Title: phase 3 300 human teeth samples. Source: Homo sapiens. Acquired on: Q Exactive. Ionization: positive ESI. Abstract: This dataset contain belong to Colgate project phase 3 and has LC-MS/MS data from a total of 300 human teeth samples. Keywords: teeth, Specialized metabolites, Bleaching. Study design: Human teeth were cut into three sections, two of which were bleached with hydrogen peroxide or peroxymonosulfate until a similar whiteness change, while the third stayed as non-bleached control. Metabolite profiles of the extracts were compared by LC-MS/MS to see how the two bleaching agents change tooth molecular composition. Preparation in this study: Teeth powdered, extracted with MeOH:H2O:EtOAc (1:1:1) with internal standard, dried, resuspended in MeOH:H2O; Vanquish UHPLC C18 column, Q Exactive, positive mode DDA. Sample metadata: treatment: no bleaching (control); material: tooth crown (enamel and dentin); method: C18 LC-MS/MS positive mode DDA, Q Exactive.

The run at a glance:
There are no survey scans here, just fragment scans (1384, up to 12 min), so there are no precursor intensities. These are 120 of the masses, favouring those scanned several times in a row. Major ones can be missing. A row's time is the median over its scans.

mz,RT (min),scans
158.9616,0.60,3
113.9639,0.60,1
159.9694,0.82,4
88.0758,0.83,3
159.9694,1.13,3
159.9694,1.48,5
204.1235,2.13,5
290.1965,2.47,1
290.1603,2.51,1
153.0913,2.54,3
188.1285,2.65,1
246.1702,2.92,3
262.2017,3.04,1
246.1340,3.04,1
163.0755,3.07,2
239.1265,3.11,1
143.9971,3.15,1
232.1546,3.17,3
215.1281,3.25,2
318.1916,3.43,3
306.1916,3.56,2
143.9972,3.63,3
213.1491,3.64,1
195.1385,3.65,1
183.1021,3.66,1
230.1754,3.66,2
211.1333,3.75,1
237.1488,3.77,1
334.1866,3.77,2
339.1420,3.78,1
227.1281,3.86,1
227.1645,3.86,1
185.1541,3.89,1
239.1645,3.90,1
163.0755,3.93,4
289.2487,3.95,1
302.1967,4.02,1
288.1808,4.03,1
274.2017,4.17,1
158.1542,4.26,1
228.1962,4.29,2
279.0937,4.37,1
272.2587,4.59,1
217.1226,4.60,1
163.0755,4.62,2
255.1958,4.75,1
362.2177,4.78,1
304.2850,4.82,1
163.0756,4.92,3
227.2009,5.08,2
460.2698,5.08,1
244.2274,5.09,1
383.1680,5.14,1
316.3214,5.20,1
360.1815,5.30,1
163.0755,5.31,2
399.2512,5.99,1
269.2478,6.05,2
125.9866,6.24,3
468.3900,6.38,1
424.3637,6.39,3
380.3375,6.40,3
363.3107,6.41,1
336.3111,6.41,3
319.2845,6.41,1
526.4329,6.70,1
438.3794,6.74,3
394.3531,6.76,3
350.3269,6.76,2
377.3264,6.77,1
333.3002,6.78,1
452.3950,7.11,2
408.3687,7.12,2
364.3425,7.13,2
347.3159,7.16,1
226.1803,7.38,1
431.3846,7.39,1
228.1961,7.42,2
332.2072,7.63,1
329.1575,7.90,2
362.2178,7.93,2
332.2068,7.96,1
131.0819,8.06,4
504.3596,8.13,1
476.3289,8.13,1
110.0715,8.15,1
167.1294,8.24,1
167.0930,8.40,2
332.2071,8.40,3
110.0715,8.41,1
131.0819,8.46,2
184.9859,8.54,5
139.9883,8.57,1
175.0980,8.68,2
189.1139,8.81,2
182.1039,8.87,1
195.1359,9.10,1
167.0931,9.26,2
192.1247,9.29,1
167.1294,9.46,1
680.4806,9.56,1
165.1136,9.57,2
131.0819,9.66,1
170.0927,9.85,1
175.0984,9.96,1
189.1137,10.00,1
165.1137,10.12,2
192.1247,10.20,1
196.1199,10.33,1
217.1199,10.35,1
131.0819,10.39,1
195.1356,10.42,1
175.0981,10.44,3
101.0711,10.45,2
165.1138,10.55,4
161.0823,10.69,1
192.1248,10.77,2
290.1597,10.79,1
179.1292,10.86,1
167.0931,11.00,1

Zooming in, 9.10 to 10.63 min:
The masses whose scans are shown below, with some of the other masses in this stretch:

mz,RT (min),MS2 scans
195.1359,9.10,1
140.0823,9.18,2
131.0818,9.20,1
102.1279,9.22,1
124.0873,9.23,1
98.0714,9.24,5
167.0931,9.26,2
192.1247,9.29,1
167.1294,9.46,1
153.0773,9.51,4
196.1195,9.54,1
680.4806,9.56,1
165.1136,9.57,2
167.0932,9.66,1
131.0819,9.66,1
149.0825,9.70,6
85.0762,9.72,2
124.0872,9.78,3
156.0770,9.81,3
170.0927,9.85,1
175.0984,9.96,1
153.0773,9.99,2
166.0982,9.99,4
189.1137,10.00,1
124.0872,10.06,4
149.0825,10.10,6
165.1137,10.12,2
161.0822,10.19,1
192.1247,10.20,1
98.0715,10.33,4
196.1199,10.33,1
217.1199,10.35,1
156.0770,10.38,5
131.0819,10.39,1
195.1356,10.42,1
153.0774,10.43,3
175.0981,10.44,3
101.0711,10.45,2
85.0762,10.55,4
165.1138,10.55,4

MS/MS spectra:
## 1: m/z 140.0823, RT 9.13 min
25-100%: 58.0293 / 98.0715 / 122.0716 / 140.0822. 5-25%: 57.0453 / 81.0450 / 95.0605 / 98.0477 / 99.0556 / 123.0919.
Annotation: Likely formula C6H9N3O ([M+H]+, ion C6H10N3O+).
Peak assignments: 140.0822: precursor | 122.0716: C6H8N3+ loss of H2O | 99.0556: C4H7N2O+ loss of C2H3N | 98.0715: C4H8N3+ loss of C2H2O | 95.0605: C5H7N2+ loss of CH3NO | 81.0450: C4H5N2+ loss of C2H5NO | 58.0293: C2H4NO+ loss of C4H6N2 | 57.0453: C2H5N2+ loss of C4H5NO

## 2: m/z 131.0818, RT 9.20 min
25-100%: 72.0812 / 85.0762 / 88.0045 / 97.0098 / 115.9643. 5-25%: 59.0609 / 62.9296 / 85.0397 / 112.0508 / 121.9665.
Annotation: Ion formula probably C5H11N2O2+. Some main peaks are unassigned, so the spectrum may be mixed.

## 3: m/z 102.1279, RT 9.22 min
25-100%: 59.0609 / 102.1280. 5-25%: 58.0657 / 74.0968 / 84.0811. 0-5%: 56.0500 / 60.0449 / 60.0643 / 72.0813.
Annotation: Ion formula C6H16N+; adduct and structure open.

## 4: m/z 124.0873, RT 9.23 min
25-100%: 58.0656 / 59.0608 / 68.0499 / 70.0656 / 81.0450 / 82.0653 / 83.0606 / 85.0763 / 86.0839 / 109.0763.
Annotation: Ion formula C6H10N3+; adduct and structure open.
Peak assignments: 85.0763: C4H9N2+ loss of C2HN | 83.0606: C4H7N2+ loss of C2H3N | 82.0653: C5H8N+ loss of CH2N2 | 81.0450: C4H5N2+ loss of C2H5N | 70.0656: C4H8N+ loss of C2H2N2 | 68.0499: C4H6N+ loss of C2H4N2 | 59.0608: C2H7N2+ loss of C4H3N | 58.0656: C3H8N+ loss of C3H2N2

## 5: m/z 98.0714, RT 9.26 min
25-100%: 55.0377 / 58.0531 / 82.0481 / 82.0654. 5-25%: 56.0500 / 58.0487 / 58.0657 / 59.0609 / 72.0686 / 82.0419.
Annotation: Ion formula C4H8N3+; adduct and structure open. Some main peaks are unassigned, so the spectrum may be mixed.

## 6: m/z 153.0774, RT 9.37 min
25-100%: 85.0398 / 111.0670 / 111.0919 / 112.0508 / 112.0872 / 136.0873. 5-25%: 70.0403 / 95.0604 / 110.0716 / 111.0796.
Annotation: Ion formula probably C6H9N4O+.
Peak assignments: 112.0508: C4H6N3O+ loss of C2H3N | 111.0670: C4H7N4+ loss of C2H2O | 110.0716: C5H8N3+ loss of HNCO | 95.0604: C5H7N2+ loss of CH2N2O | 85.0398: C3H5N2O+ loss of C3H4N2

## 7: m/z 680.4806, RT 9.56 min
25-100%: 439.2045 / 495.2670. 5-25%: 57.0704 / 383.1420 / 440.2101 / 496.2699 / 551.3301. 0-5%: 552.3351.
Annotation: [M+NH4]+ of C42H63O4P; a weak lead is Tris(2,4-di-tert-butylphenyl)phosphate, CC(C)(C)c1ccc(OP(=O)(Oc2ccc(C(C)(C)C)cc2C(C)(C)C)Oc2ccc(C(C)(C)C)cc2C(C)(C)C)c(C(C)(C)C)c1 or something close to it.
Chance of each structure for C42H63O4P [M+NH4]+: Tris(2,4-di-tert-butylphenyl)phosphate, CC(C)(C)c1ccc(OP(=O)(Oc2ccc(C(C)(C)C)cc2C(C)(C)C)Oc2ccc(C(C)(C)C)cc2C(C)(C)C)c(C(C)(C)C)c1: 47% | tris(3,5-ditert-butylphenyl) phosphate, CC(C)(C)c1cc(OP(=O)(Oc2cc(C(C)(C)C)cc(C(C)(C)C)c2)Oc2cc(C(C)(C)C)cc(C(C)(C)C)c2)cc(C(C)(C)C)c1: 3% | other: 50%
Peak assignments: 551.3301: C34H48O4P+ | 495.2670: C30H40O4P+ | 439.2045: C26H32O4P+ | 383.1420: C22H24O4P+ | 57.0704: C4H9+

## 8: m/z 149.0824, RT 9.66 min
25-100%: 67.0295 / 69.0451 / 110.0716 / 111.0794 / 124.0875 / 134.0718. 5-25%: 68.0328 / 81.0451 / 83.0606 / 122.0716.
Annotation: Ion formula probably C7H9N4+.
Peak assignments: 122.0716: C6H8N3+ loss of HCN | 110.0716: C5H8N3+ loss of C2HN | 83.0606: C4H7N2+ loss of C3H2N2 | 81.0451: C4H5N2+ loss of C3H4N2 | 69.0451: C3H5N2+ loss of C4H4N2 | 67.0295: C3H3N2+ loss of C4H6N2

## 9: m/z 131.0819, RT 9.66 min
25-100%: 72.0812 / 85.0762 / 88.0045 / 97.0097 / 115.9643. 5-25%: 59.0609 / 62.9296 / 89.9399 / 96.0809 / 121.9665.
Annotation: Ion formula probably C5H11N2O2+. Some main peaks are unassigned, so the spectrum may be mixed.

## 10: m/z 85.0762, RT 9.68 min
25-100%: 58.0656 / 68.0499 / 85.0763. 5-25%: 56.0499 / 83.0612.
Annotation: Likely formula C4H8N2 ([M+H]+, ion C4H9N2+).
Chance of each structure for C4H8N2 [M+H]+: 4-aminobutanenitrile, N#CCCCN: 12% | 3,4-dihydro-2H-pyrrol-5-amine, NC1=NCCC1: 4% | other: 84%
Peak assignments: 85.0763: precursor | 68.0499: C4H6N+ loss of NH3 | 58.0656: C3H8N+ loss of HCN | 56.0499: C3H6N+ loss of CH3N

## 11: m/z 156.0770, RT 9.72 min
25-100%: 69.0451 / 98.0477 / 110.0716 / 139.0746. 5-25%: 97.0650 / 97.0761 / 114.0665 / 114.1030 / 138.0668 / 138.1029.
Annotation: [M+H]+ of C6H9N3O2, probably histidine, NC(Cc1c[nH]cn1)C(=O)O.
Chance of each structure for C6H9N3O2 [M+H]+: histidine, NC(Cc1c[nH]cn1)C(=O)O: 78% | other: 22%
Peak assignments: 139.0746: C6H9N3O+• | 138.0668: C6H8N3O+ loss of H2O | 114.0665: C4H8N3O+ loss of C2H2O | 110.0716: C5H8N3+ histidine immonium | 97.0761: C5H9N2+ loss of CHNO2 | 69.0451: C3H5N2+ loss of C3H5NO2

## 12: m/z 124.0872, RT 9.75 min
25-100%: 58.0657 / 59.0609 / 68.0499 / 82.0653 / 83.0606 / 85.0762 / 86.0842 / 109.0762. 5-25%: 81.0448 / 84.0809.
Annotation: Ion formula C6H10N3+; adduct and structure open.
Peak assignments: 85.0762: C4H9N2+ loss of C2HN | 84.0809: C5H10N+ loss of CN2 | 83.0606: C4H7N2+ loss of C2H3N | 82.0653: C5H8N+ loss of CH2N2 | 81.0448: C4H5N2+ loss of C2H5N | 68.0499: C4H6N+ loss of C2H4N2 | 59.0609: C2H7N2+ loss of C4H3N | 58.0657: C3H8N+ loss of C3H2N2

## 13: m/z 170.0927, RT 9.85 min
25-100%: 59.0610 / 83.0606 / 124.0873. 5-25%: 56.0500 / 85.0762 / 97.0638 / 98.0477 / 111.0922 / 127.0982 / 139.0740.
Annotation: Likely formula C7H11N3O2 ([M+H]+, ion C7H12N3O2+).
Peak assignments: 139.0740: C6H9N3O+• | 124.0873: C6H10N3+ loss of CH2O2 | 111.0922: C6H11N2+ loss of CHNO2 | 85.0762: C4H9N2+ loss of C3H3NO2 | 83.0606: C4H7N2+ loss of C3H5NO2 | 59.0610: C2H7N2+ | 56.0500: C3H6N+

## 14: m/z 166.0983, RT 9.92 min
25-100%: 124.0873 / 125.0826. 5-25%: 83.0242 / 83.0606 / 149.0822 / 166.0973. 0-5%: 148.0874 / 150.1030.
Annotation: Ion formula probably C8H12N3O+. A better scan would help confirm this.

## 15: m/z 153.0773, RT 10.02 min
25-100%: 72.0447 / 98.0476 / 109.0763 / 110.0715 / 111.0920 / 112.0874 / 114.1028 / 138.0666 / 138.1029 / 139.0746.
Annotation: Ion formula probably C6H9N4O+.

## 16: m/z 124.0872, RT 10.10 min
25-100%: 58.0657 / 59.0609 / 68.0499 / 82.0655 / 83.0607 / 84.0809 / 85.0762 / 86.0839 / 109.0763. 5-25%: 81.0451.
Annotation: Ion formula C6H10N3+; adduct and structure open.
Peak assignments: 85.0762: C4H9N2+ loss of C2HN | 84.0809: C5H10N+ loss of CN2 | 83.0607: C4H7N2+ loss of C2H3N | 82.0655: C5H8N+ loss of CH2N2 | 81.0451: C4H5N2+ loss of C2H5N | 68.0499: C4H6N+ loss of C2H4N2 | 59.0609: C2H7N2+ loss of C4H3N | 58.0657: C3H8N+ loss of C3H2N2

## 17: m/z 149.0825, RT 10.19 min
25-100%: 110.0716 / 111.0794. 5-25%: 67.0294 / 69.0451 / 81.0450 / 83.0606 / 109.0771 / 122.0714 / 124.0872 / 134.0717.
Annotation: Ion formula probably C7H9N4+.
Peak assignments: 122.0714: C6H8N3+ loss of HCN | 110.0716: C5H8N3+ loss of C2HN | 109.0771: C6H9N2+ loss of CN2 | 83.0606: C4H7N2+ loss of C3H2N2 | 81.0450: C4H5N2+ loss of C3H4N2 | 69.0451: C3H5N2+ loss of C4H4N2 | 67.0294: C3H3N2+ loss of C4H6N2

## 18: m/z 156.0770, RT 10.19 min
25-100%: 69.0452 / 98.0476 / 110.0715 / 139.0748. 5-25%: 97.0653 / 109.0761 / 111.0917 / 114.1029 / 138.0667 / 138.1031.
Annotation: [M+H]+ of C6H9N3O2, probably histidine, NC(Cc1c[nH]cn1)C(=O)O.
Chance of each structure for C6H9N3O2 [M+H]+: histidine, NC(Cc1c[nH]cn1)C(=O)O: 78% | other: 22%
Peak assignments: 139.0748: C6H9N3O+• | 138.0667: C6H8N3O+ loss of H2O | 110.0715: C5H8N3+ histidine immonium | 69.0452: C3H5N2+ loss of C3H5NO2

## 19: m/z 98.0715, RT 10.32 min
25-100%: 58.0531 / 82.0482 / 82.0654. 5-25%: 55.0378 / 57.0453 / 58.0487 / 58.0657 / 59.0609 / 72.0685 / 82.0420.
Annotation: Ion formula C4H8N3+; adduct and structure open. Some main peaks are unassigned, so the spectrum may be mixed.

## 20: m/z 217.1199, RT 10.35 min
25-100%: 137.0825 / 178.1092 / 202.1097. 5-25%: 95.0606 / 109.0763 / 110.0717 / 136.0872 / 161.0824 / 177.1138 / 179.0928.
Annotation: Likely formula C10H12N6 ([M+H]+, ion C10H13N6+). A better scan would help confirm this.
Peak assignments: 178.1092: C8H12N5+ loss of C2HN | 161.0824: C8H9N4+ loss of C2H4N2 | 137.0825: C6H9N4+ loss of C4H4N2 | 136.0872: C7H10N3+ loss of C3H3N3 | 110.0717: C5H8N3+ | 109.0763: C6H9N2+ | 95.0606: C5H7N2+

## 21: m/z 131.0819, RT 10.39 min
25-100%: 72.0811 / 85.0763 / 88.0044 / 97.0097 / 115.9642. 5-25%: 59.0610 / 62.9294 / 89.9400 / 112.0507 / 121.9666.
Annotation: Ion formula probably C5H11N2O2+. Some main peaks are unassigned, so the spectrum may be mixed.

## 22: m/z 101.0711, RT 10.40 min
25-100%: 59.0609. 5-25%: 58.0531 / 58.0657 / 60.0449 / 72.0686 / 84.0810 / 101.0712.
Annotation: Likely formula C4H8N2O ([M+H]+, ion C4H9N2O+).
Peak assignments: 101.0712: precursor | 60.0449: C2H6NO+ loss of C2H3N | 59.0609: C2H7N2+ loss of C2H2O | 58.0657: C3H8N+ loss of HNCO

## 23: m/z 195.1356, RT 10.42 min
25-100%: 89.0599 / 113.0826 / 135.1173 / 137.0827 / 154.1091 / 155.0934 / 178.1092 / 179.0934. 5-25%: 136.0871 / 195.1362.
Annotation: Ion formula probably C8H15N6+.
Peak assignments: 195.1362: precursor | 178.1092: C8H12N5+ loss of NH3 | 154.1091: C6H12N5+ loss of C2H3N | 137.0827: C6H9N4+ loss of C2H6N2 | 136.0871: C7H10N3+ loss of CH5N3 | 113.0826: C4H9N4+ loss of C4H6N2

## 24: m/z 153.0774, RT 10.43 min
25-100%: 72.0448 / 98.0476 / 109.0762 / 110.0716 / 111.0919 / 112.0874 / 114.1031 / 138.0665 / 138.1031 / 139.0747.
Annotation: Ion formula probably C6H9N4O+.

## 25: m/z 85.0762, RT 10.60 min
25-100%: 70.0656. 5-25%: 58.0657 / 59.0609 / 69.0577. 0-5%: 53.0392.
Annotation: Ion formula C4H9N2+; adduct and structure open.

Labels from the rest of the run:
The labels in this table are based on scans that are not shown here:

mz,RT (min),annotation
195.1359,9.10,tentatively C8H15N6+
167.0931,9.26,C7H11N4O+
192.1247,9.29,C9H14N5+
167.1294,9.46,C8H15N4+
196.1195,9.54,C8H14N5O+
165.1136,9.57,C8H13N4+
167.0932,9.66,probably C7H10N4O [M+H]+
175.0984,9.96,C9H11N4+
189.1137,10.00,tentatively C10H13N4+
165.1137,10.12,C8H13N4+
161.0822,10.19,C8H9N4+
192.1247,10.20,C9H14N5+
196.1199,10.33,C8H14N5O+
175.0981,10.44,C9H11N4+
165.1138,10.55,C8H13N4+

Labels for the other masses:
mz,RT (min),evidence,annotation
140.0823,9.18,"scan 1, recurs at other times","probably C6H9N3O [M+H]+ (perhaps background, or a peak's tail)"
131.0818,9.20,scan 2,tentatively C5H11N2O2+ (the spectrum may be mixed)
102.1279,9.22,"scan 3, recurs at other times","probably C6H16N+ (perhaps background, or a peak's tail)"
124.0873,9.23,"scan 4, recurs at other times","C6H10N3+ (perhaps background, or a peak's tail)"
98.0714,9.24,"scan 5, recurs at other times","probably C4H8N3+ (the spectrum may be mixed) (perhaps background, or a peak's tail)"
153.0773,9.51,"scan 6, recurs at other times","tentatively C6H9N4O+ (perhaps background, or a peak's tail)"
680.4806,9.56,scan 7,"tentatively Tris(2,4-di-tert-butylphenyl)phosphate or an isomer, C42H63O4P [M+NH4]+, usually a lab contaminant"
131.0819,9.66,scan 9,tentatively C5H11N2O2+ (the spectrum may be mixed)
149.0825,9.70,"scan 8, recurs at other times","tentatively C7H9N4+ (perhaps background, or a peak's tail)"
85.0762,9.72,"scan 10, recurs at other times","probably C4H8N2 [M+H]+ (perhaps background, or a peak's tail)"
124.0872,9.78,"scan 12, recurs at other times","C6H10N3+ (perhaps background, or a peak's tail)"
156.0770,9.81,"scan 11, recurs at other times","likely histidine, C6H9N3O2 [M+H]+ (perhaps background, or a peak's tail)"
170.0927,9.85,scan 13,probably C7H11N3O2 [M+H]+
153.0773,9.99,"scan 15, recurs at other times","tentatively C6H9N4O+ (perhaps background, or a peak's tail)"
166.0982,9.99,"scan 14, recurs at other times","tentatively C8H12N3O+ (perhaps background, or a peak's tail)"
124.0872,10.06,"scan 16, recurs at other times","C6H10N3+ (perhaps background, or a peak's tail)"
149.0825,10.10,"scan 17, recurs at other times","tentatively C7H9N4+ (perhaps background, or a peak's tail)"
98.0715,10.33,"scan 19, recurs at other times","probably C4H8N3+ (the spectrum may be mixed) (perhaps background, or a peak's tail)"
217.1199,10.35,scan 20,probably C10H12N6 [M+H]+
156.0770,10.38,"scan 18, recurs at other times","likely histidine, C6H9N3O2 [M+H]+ (perhaps background, or a peak's tail)"
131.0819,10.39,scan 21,tentatively C5H11N2O2+ (the spectrum may be mixed)
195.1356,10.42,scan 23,tentatively C8H15N6+
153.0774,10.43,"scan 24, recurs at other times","tentatively C6H9N4O+ (perhaps background, or a peak's tail)"
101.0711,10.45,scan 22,probably C4H8N2O [M+H]+
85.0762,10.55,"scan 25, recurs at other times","probably C4H9N2+ (perhaps background, or a peak's tail)"